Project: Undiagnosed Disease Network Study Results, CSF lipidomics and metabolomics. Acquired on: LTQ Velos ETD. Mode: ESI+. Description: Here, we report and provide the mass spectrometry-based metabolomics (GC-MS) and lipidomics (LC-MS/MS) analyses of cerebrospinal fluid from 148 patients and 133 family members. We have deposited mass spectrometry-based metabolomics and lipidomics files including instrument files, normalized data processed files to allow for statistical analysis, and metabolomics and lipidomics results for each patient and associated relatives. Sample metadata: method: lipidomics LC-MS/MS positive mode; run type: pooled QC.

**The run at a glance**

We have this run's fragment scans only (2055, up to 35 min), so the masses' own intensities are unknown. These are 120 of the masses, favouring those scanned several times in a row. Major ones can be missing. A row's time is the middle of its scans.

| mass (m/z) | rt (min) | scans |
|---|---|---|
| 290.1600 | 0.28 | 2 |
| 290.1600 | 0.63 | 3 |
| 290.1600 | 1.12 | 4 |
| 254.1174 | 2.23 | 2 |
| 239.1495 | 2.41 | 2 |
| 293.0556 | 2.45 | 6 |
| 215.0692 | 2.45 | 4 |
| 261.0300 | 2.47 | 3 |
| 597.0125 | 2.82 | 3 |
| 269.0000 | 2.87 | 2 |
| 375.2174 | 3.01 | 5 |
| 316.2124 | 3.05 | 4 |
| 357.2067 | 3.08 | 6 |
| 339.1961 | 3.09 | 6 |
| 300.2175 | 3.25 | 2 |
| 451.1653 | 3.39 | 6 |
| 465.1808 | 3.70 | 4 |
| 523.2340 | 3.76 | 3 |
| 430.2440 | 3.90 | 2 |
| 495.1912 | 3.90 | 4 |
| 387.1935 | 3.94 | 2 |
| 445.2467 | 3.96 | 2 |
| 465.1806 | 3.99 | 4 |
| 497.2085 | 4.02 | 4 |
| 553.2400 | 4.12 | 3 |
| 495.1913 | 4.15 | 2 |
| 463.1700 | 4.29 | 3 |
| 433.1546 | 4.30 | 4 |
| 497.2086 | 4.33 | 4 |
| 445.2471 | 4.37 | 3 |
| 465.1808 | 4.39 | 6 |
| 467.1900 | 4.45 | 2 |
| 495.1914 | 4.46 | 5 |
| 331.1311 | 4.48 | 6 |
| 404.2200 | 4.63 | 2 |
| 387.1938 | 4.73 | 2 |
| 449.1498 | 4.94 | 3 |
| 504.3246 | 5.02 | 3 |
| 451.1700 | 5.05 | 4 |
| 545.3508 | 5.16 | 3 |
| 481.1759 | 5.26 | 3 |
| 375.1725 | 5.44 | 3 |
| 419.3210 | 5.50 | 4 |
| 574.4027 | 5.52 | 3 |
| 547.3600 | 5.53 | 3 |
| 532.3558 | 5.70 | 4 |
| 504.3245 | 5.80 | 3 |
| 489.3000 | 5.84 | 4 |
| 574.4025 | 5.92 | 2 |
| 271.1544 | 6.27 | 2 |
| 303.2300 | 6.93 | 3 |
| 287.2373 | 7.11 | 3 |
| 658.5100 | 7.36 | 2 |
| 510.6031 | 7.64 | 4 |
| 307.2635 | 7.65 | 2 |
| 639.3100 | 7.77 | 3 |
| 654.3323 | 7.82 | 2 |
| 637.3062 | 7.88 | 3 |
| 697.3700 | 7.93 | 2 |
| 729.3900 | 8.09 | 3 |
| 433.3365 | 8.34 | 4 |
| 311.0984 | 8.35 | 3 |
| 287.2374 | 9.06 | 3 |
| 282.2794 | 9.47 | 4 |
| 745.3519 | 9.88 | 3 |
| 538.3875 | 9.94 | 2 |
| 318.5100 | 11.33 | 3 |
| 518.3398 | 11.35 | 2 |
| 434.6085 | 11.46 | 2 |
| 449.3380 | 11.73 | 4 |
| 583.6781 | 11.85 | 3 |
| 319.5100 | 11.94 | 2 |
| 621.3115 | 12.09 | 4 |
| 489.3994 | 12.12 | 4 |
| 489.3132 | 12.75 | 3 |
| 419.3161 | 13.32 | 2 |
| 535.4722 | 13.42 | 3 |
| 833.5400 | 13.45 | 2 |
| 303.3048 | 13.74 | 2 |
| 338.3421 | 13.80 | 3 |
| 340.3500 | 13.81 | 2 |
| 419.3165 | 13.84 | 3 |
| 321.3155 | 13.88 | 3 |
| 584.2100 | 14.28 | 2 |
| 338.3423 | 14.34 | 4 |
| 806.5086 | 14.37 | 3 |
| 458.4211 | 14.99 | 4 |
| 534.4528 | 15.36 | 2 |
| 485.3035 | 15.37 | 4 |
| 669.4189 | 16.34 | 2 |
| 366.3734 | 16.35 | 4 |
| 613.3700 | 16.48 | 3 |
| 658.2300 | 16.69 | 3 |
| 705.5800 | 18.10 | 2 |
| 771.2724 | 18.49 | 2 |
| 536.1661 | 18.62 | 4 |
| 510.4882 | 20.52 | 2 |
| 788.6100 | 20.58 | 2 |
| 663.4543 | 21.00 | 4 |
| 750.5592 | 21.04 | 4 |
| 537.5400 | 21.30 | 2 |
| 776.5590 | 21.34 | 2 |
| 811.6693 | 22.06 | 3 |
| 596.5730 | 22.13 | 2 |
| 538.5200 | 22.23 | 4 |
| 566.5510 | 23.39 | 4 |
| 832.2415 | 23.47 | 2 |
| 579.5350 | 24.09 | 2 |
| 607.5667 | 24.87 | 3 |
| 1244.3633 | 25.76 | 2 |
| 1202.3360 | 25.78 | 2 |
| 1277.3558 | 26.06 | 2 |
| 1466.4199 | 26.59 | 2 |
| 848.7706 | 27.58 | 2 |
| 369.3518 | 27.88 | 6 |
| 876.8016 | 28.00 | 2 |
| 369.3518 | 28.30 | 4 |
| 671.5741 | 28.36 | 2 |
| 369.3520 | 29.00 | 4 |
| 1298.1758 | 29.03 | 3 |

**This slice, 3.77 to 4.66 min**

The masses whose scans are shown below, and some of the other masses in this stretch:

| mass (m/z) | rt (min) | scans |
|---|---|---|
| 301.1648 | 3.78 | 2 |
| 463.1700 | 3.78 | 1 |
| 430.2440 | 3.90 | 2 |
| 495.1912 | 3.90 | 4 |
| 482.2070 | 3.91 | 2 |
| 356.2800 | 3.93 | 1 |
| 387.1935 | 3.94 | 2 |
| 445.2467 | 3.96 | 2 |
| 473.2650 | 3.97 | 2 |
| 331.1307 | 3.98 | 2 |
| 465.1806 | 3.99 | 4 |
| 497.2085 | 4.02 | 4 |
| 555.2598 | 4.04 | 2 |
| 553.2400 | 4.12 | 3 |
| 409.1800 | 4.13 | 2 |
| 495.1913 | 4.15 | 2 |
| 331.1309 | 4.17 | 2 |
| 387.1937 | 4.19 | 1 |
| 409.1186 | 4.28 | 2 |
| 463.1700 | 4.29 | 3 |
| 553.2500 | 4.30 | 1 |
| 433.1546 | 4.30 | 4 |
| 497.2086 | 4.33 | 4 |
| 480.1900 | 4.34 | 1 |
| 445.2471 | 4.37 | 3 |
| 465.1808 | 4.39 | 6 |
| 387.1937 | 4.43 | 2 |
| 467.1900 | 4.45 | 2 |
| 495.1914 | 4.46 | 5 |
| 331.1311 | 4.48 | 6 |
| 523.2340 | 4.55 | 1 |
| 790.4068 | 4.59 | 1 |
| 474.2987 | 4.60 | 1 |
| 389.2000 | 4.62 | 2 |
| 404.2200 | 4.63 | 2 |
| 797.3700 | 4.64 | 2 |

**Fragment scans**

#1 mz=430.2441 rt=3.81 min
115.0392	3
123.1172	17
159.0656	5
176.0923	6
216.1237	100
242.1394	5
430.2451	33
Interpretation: [M+H]+ of C21H35NO8, probably COC(=O)CCC(=O)OCCN1C(C)(C)CC(OC(=O)CCC(=O)OC)CC1(C)C. (p = 0.76). Likely class: Carboxylic acids and derivatives.
Candidates for C21H35NO8 [M+H]+, with the chance of each:
  COC(=O)CCC(=O)OCCN1C(C)(C)CC(OC(=O)CCC(=O)OC)CC1(C)C: 0.76
  other: 0.24
Peaks:
  430.2451: C21H36NO8+ (precursor)
  242.1394: C12H20NO4+
  216.1237: C10H18NO4+
  176.0923: C7H14NO4+
  159.0656: C7H11O4+ (piece *CCOC(=O)CCC(=O)OC)
  123.1172: C9H15+

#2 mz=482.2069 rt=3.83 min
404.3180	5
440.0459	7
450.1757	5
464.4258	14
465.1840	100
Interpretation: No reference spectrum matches. Candidate ion formulas, none certain: C24H31F3N3O2S+ 0.14.

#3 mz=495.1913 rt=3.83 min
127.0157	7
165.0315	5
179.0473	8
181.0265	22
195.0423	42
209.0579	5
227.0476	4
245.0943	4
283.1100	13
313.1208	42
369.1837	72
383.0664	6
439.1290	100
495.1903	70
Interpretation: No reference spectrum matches. Candidate ion formulas, none certain: C21H37O9P2+ 0.66. The first would be C21H36O9P2 as [M+H]+. Assuming C21H37O9P2+: peaks explained: 439.1290 C17H29O9P2+, 383.0664 C13H21O9P2+, 369.1837 C19H30O5P+, 313.1208 C15H22O5P+, 283.1100 C14H20O4P+, 245.0943 C11H18O4P+, 227.0476 C10H12O4P+, 209.0579 C7H14O5P+, 195.0423 C6H12O5P+, 181.0265 C5H10O5P+, 179.0473 C6H12O4P+, 165.0315 C5H10O4P+, 127.0157 C2H8O4P+. Precursor loses C4H8 to 439.1290.

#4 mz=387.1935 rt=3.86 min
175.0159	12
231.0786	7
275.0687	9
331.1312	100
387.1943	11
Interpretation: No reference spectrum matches. Candidate ion formulas, none certain: C19H32O6P+ 0.58; C24H28NaO3+ 0.09. Assuming C19H32O6P+: fragment formulas: 331.1312 C15H24O6P+, 275.0687 C11H16O6P+, 231.0786 C10H16O4P+, 175.0159 C6H8O4P+. Precursor loses C4H8 to 331.1312.

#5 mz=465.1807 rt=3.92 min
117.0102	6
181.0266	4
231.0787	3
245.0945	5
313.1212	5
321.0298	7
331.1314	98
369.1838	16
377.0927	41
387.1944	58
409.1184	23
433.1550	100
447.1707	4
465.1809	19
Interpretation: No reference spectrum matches. Candidate ion formulas, none certain: C20H35O8P2+ 0.65. The first would be C20H34O8P2 as [M+H]+. Assuming C20H35O8P2+: assigned product ions: 447.1707 C20H33O7P2+, 433.1550 C19H31O7P2+, 409.1184 C16H27O8P2+, 377.0927 C15H23O7P2+, 369.1838 C19H30O5P+, 321.0298 C11H15O7P2+, 313.1212 C15H22O5P+, 245.0945 C11H18O4P+, 181.0266 C5H10O5P+. Precursor loses CH4O to 433.1550, C4H8 to 409.1184.

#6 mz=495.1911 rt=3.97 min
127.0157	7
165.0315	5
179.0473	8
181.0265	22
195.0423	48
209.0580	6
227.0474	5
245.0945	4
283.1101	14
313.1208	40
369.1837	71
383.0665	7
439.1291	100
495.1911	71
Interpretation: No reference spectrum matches. Candidate ion formulas, none certain: C21H37O9P2+ 0.83. The first would be C21H36O9P2 as [M+H]+. Assuming C21H37O9P2+: fragment formulas: 439.1291 C17H29O9P2+, 383.0665 C13H21O9P2+, 369.1837 C19H30O5P+, 313.1208 C15H22O5P+, 283.1101 C14H20O4P+, 245.0945 C11H18O4P+, 227.0474 C10H12O4P+, 209.0580 C7H14O5P+, 195.0423 C6H12O5P+, 181.0265 C5H10O5P+, 179.0473 C6H12O4P+, 165.0315 C5H10O4P+, 127.0157 C2H8O4P+. Precursor loses C4H8 to 439.1291.

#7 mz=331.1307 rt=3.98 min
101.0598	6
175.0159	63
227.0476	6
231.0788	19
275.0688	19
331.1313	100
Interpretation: Tentative composition C15H24O6P+. (p = 0.50).
Candidates for C15H23O6P [M+H]+, with the chance of each:
  CCCCOP(=O)(OCC1(CO)COC1)Oc1ccccc1 (in silico): 0.15
  other: 0.85
Peaks:
  331.1313: C15H24O6P+ (precursor)
  275.0688: C11H16O6P+ loss of C4H8
  231.0788: C10H16O4P+
  227.0476: C10H12O4P+
  175.0159: C6H8O4P+
  101.0598: C5H9O2+

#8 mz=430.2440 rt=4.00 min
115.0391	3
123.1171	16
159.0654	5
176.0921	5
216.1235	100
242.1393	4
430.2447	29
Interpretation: Ion formula C21H36NO8+; adduct and structure open. (p = 0.99). Likely class: Carboxylic acids and derivatives.
Peaks:
  430.2447: C21H36NO8+ (precursor)
  242.1393: C12H20NO4+
  216.1235: C10H18NO4+
  176.0921: C7H14NO4+
  159.0654: C7H11O4+
  123.1171: C9H15+

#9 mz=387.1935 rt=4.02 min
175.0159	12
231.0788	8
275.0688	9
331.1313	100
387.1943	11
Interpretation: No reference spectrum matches. Candidate ion formulas, none certain: C19H32O6P+ 0.56; C24H28NaO3+ 0.09. Assuming C19H32O6P+: assigned ions: 331.1313 C15H24O6P+, 275.0688 C11H16O6P+, 231.0788 C10H16O4P+, 175.0159 C6H8O4P+. Precursor loses C4H8 to 331.1313.

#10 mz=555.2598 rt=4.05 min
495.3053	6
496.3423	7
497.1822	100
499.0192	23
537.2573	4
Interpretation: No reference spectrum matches. Candidate ion formulas, none certain: C31H39O9+ 0.12.

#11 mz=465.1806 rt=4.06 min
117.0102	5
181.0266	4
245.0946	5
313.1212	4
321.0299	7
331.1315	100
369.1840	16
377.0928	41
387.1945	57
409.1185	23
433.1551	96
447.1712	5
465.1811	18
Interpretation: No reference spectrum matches. Candidate ion formulas, none certain: C20H35O8P2+ 0.66. The first would be C20H34O8P2 as [M+H]+. Assuming C20H35O8P2+: fragments: 447.1712 C20H33O7P2+, 433.1551 C19H31O7P2+, 409.1185 C16H27O8P2+, 377.0928 C15H23O7P2+, 369.1840 C19H30O5P+, 321.0299 C11H15O7P2+, 245.0946 C11H18O4P+, 181.0266 C5H10O5P+. Precursor loses CH4O to 433.1551, C4H8 to 409.1185.

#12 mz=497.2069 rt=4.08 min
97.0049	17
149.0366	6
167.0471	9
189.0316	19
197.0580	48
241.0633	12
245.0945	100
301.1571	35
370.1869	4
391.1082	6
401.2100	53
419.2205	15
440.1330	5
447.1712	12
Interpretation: Tentative composition C21H39O9P2+. (p = 0.51).
Peaks:
  447.1712: C20H33O7P2+
  401.2100: C20H34O6P+ loss of CH5O3P
  301.1571: C15H26O4P+
  245.0945: C11H18O4P+
  241.0633: C11H14O4P+
  197.0580: C6H14O5P+
  189.0316: C7H10O4P+
  167.0471: C5H12O4P+
  149.0366: C5H10O3P+
  97.0049: CH6O3P+

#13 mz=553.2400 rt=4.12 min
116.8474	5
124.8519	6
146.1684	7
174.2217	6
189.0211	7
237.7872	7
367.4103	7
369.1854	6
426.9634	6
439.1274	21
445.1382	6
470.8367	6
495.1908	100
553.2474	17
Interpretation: Tentative composition C29H38NaO9+. This scan alone may not settle the call. Much of the strong signal is not assigned to this ion.

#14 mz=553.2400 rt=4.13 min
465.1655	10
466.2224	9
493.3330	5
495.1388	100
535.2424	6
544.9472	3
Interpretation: Tentative composition C29H38NaO9+. This scan alone may not settle the call. Much of the strong signal is not assigned to this ion.

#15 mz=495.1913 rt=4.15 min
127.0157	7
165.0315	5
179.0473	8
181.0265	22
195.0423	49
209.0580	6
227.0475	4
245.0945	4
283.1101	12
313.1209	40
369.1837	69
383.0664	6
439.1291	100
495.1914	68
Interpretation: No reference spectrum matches. Candidate ion formulas, none certain: C21H37O9P2+ 0.83. The first would be C21H36O9P2 as [M+H]+. Assuming C21H37O9P2+: fragment formulas: 439.1291 C17H29O9P2+, 383.0664 C13H21O9P2+, 369.1837 C19H30O5P+, 313.1209 C15H22O5P+, 283.1101 C14H20O4P+, 227.0475 C10H12O4P+, 209.0580 C7H14O5P+, 195.0423 C6H12O5P+, 181.0265 C5H10O5P+, 179.0473 C6H12O4P+, 165.0315 C5H10O4P+, 127.0157 C2H8O4P+. Precursor loses C4H8 to 439.1291.

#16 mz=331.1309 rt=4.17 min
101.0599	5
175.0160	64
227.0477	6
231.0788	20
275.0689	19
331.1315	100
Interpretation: Tentative composition C15H24O6P+. (p = 0.50).
Candidates for C15H23O6P [M+H]+, with the chance of each:
  CCCCOP(=O)(OCC1(CO)COC1)Oc1ccccc1 (in silico): 0.15
  other: 0.85
Peaks:
  331.1315: C15H24O6P+ (precursor)
  275.0689: C11H16O6P+ loss of C4H8
  231.0788: C10H16O4P+
  227.0477: C10H12O4P+
  175.0160: C6H8O4P+
  101.0599: C5H9O2+

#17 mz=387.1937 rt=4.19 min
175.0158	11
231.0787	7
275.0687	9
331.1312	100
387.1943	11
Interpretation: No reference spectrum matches. Candidate ion formulas, none certain: C19H32O6P+ 0.41. Precursor loses C4H8 to 331.1312.

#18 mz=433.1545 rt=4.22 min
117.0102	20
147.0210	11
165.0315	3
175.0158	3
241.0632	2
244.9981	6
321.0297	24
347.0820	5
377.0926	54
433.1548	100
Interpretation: Tentative composition C19H31O7P2+. (p = 0.54).
Candidates for C19H30O7P2 [M+H]+, with the chance of each:
  CC(C)(C)c1ccc(OP2(=O)OCC3(COP(=O)(O)C3)CO2)c(C(C)(C)C)c1 (in silico): 0.16
  other: 0.84
Peaks:
  433.1548: C19H31O7P2+ (precursor)
  377.0926: C15H23O7P2+ loss of C4H8
  347.0820: C14H21O6P2+ loss of C5H10O
  321.0297: C11H15O7P2+
  244.9981: C5H11O7P2+
  175.0158: C6H8O4P+
  165.0315: C5H10O4P+
  147.0210: C5H8O3P+

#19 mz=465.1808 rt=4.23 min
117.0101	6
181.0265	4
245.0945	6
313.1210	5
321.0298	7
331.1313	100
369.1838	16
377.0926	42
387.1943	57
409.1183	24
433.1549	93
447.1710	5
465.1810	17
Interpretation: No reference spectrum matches. Candidate ion formulas, none certain: C20H35O8P2+ 0.63. The first would be C20H34O8P2 as [M+H]+. Assuming C20H35O8P2+: peaks explained: 447.1710 C20H33O7P2+, 433.1549 C19H31O7P2+, 409.1183 C16H27O8P2+, 377.0926 C15H23O7P2+, 369.1838 C19H30O5P+, 321.0298 C11H15O7P2+, 313.1210 C15H22O5P+, 245.0945 C11H18O4P+, 181.0265 C5H10O5P+. Precursor loses CH4O to 433.1549, C4H8 to 409.1183.

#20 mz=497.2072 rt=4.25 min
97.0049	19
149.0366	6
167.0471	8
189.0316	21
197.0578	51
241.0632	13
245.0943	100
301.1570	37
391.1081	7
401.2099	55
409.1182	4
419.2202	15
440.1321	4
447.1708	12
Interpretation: Tentative composition C21H39O9P2+. (p = 0.51).
Peaks:
  447.1708: C20H33O7P2+
  401.2099: C20H34O6P+ loss of CH5O3P
  301.1570: C15H26O4P+
  245.0943: C11H18O4P+
  241.0632: C11H14O4P+
  197.0578: C6H14O5P+
  189.0316: C7H10O4P+
  167.0471: C5H12O4P+
  149.0366: C5H10O3P+
  97.0049: CH6O3P+

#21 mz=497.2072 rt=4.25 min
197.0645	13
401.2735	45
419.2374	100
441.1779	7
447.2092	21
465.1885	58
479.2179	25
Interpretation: Tentative composition C25H30ClN6O3+. This scan alone may not settle the call. Much of the strong signal is not assigned to this ion.

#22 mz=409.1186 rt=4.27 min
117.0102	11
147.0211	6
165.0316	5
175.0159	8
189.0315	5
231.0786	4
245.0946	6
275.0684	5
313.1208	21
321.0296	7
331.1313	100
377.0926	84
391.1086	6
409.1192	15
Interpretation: Reads as metal adduct ion. (p = 0.80)

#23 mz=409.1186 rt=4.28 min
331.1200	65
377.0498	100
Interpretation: Reads as metal adduct ion. This scan alone may not settle the call. (p = 0.79)

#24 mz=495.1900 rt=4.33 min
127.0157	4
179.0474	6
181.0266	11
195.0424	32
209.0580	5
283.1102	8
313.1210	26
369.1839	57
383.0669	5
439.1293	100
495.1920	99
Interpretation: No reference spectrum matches. Candidate ion formulas, none certain: C21H37O9P2+ 0.47. Precursor loses C4H8 to 439.1293.

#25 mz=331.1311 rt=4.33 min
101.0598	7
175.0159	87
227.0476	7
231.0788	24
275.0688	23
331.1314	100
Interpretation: Tentative composition C15H24O6P+. (p = 0.50).
Candidates for C15H23O6P [M+H]+, with the chance of each:
  CCCCOP(=O)(OCC1(CO)COC1)Oc1ccccc1 (in silico): 0.15
  other: 0.85
Peaks:
  331.1314: C15H24O6P+ (precursor)
  275.0688: C11H16O6P+ loss of C4H8
  231.0788: C10H16O4P+
  227.0476: C10H12O4P+
  175.0159: C6H8O4P+
  101.0598: C5H9O2+

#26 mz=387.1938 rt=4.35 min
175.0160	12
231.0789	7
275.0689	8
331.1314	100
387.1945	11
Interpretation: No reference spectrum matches. Candidate ion formulas, none certain: C19H32O6P+ 0.37. Precursor loses C4H8 to 331.1314.

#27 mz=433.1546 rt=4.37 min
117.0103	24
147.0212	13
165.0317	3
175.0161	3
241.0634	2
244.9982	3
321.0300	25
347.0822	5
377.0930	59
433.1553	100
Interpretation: Tentative composition C19H31O7P2+. (p = 0.54).
Candidates for C19H30O7P2 [M+H]+, with the chance of each:
  CC(C)(C)c1ccc(OP2(=O)OCC3(COP(=O)(O)C3)CO2)c(C(C)(C)C)c1 (in silico): 0.16
  other: 0.84
Peaks:
  433.1553: C19H31O7P2+ (precursor)
  377.0930: C15H23O7P2+ loss of C4H8
  347.0822: C14H21O6P2+ loss of C5H10O
  321.0300: C11H15O7P2+
  244.9982: C5H11O7P2+
  175.0161: C6H8O4P+
  165.0317: C5H10O4P+
  147.0212: C5H8O3P+

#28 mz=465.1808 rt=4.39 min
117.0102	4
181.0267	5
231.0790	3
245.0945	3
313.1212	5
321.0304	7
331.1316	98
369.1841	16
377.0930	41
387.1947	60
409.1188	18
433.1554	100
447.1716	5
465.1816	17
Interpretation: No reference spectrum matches. Candidate ion formulas, none certain: C20H35O8P2+ 0.59. The first would be C20H34O8P2 as [M+H]+. Assuming C20H35O8P2+: assigned product ions: 447.1716 C20H33O7P2+, 433.1554 C19H31O7P2+, 409.1188 C16H27O8P2+, 377.0930 C15H23O7P2+, 369.1841 C19H30O5P+, 321.0304 C11H15O7P2+, 313.1212 C15H22O5P+, 181.0267 C5H10O5P+. Precursor loses CH4O to 433.1554, C4H8 to 409.1188.

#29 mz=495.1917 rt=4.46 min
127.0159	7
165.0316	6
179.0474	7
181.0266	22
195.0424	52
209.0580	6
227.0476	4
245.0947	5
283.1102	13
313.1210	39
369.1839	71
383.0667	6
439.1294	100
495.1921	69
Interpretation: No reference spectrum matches. Candidate ion formulas, none certain: C21H37O9P2+ 0.79. The first would be C21H36O9P2 as [M+H]+. Assuming C21H37O9P2+: fragment formulas: 439.1294 C17H29O9P2+, 383.0667 C13H21O9P2+, 369.1839 C19H30O5P+, 313.1210 C15H22O5P+, 283.1102 C14H20O4P+, 245.0947 C11H18O4P+, 227.0476 C10H12O4P+, 209.0580 C7H14O5P+, 195.0424 C6H12O5P+, 181.0266 C5H10O5P+, 179.0474 C6H12O4P+, 165.0316 C5H10O4P+, 127.0159 C2H8O4P+. Precursor loses C4H8 to 439.1294.

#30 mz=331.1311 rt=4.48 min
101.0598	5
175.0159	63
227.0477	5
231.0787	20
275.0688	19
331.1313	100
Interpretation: Tentative composition C15H24O6P+. (p = 0.50).
Candidates for C15H23O6P [M+H]+, with the chance of each:
  CCCCOP(=O)(OCC1(CO)COC1)Oc1ccccc1 (in silico): 0.15
  other: 0.85
Peaks:
  331.1313: C15H24O6P+ (precursor)
  275.0688: C11H16O6P+ loss of C4H8
  231.0787: C10H16O4P+
  227.0477: C10H12O4P+
  175.0159: C6H8O4P+
  101.0598: C5H9O2+

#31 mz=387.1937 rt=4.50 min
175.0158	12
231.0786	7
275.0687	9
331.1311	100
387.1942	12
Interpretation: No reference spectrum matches. Candidate ion formulas, none certain: C19H32O6P+ 0.46. Precursor loses C4H8 to 331.1311.

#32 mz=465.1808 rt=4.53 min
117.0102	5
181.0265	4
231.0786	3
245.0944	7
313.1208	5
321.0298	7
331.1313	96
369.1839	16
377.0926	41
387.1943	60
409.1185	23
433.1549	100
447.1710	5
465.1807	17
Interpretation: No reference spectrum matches. Candidate ion formulas, none certain: C20H35O8P2+ 0.63. The first would be C20H34O8P2 as [M+H]+. Assuming C20H35O8P2+: assigned product ions: 447.1710 C20H33O7P2+, 433.1549 C19H31O7P2+, 409.1185 C16H27O8P2+, 377.0926 C15H23O7P2+, 369.1839 C19H30O5P+, 321.0298 C11H15O7P2+, 313.1208 C15H22O5P+, 245.0944 C11H18O4P+, 181.0265 C5H10O5P+. Precursor loses CH4O to 433.1549, C4H8 to 409.1185.

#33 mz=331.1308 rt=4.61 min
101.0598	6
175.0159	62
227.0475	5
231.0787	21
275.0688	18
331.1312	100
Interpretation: Tentative composition C15H24O6P+. (p = 0.50).
Candidates for C15H23O6P [M+H]+, with the chance of each:
  CCCCOP(=O)(OCC1(CO)COC1)Oc1ccccc1 (in silico): 0.15
  other: 0.85
Peaks:
  331.1312: C15H24O6P+ (precursor)
  275.0688: C11H16O6P+ loss of C4H8
  231.0787: C10H16O4P+
  227.0475: C10H12O4P+
  175.0159: C6H8O4P+
  101.0598: C5H9O2+

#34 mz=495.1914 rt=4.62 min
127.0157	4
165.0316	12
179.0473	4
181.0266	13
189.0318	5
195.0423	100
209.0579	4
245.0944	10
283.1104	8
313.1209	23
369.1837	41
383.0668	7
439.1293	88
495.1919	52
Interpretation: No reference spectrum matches. Candidate ion formulas, none certain: C21H37O9P2+ 0.83. The first would be C21H36O9P2 as [M+H]+. Assuming C21H37O9P2+: assigned product ions: 439.1293 C17H29O9P2+, 383.0668 C13H21O9P2+, 369.1837 C19H30O5P+, 313.1209 C15H22O5P+, 283.1104 C14H20O4P+, 245.0944 C11H18O4P+, 195.0423 C6H12O5P+, 189.0318 C7H10O4P+, 181.0266 C5H10O5P+, 179.0473 C6H12O4P+, 165.0316 C5H10O4P+. Precursor loses C4H8 to 439.1293.

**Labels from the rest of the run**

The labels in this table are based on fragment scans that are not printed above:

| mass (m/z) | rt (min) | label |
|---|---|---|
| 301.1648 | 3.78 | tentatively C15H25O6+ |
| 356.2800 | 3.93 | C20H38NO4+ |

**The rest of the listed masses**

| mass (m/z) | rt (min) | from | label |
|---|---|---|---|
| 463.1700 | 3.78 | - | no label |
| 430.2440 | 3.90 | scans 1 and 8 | likely COC(=O)CCC(=O)OCCN1C(C)(C)CC(OC(=O)CCC(=O)OC)CC1(C)C, C21H35NO8 [M+H]+, usually a lab contaminant |
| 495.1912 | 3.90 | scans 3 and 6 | no label |
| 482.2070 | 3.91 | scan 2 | no label |
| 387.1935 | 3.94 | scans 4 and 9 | no label |
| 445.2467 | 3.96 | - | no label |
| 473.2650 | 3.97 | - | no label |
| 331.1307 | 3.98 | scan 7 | tentatively C15H24O6P+ |
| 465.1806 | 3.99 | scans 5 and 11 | no label |
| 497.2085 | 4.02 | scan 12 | tentatively C21H39O9P2+ |
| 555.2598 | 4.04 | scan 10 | no label |
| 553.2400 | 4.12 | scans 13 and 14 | tentatively C29H38NaO9+ (the spectrum may be mixed) |
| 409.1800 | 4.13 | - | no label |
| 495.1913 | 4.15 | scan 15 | no label |
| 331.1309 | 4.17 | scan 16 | tentatively C15H24O6P+ |
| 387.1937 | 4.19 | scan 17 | no label |
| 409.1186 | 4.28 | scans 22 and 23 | probably a metal adduct ion |
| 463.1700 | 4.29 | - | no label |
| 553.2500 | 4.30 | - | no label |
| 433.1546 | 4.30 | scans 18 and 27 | tentatively C19H31O7P2+ |
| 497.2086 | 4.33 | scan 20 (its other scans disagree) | tentatively C21H39O9P2+ |
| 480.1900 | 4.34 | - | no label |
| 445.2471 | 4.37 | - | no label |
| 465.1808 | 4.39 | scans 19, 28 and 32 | no label |
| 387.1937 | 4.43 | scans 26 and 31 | no label |
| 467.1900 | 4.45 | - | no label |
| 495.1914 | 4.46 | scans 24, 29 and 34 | no label |
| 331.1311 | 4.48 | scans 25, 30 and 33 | tentatively C15H24O6P+ |
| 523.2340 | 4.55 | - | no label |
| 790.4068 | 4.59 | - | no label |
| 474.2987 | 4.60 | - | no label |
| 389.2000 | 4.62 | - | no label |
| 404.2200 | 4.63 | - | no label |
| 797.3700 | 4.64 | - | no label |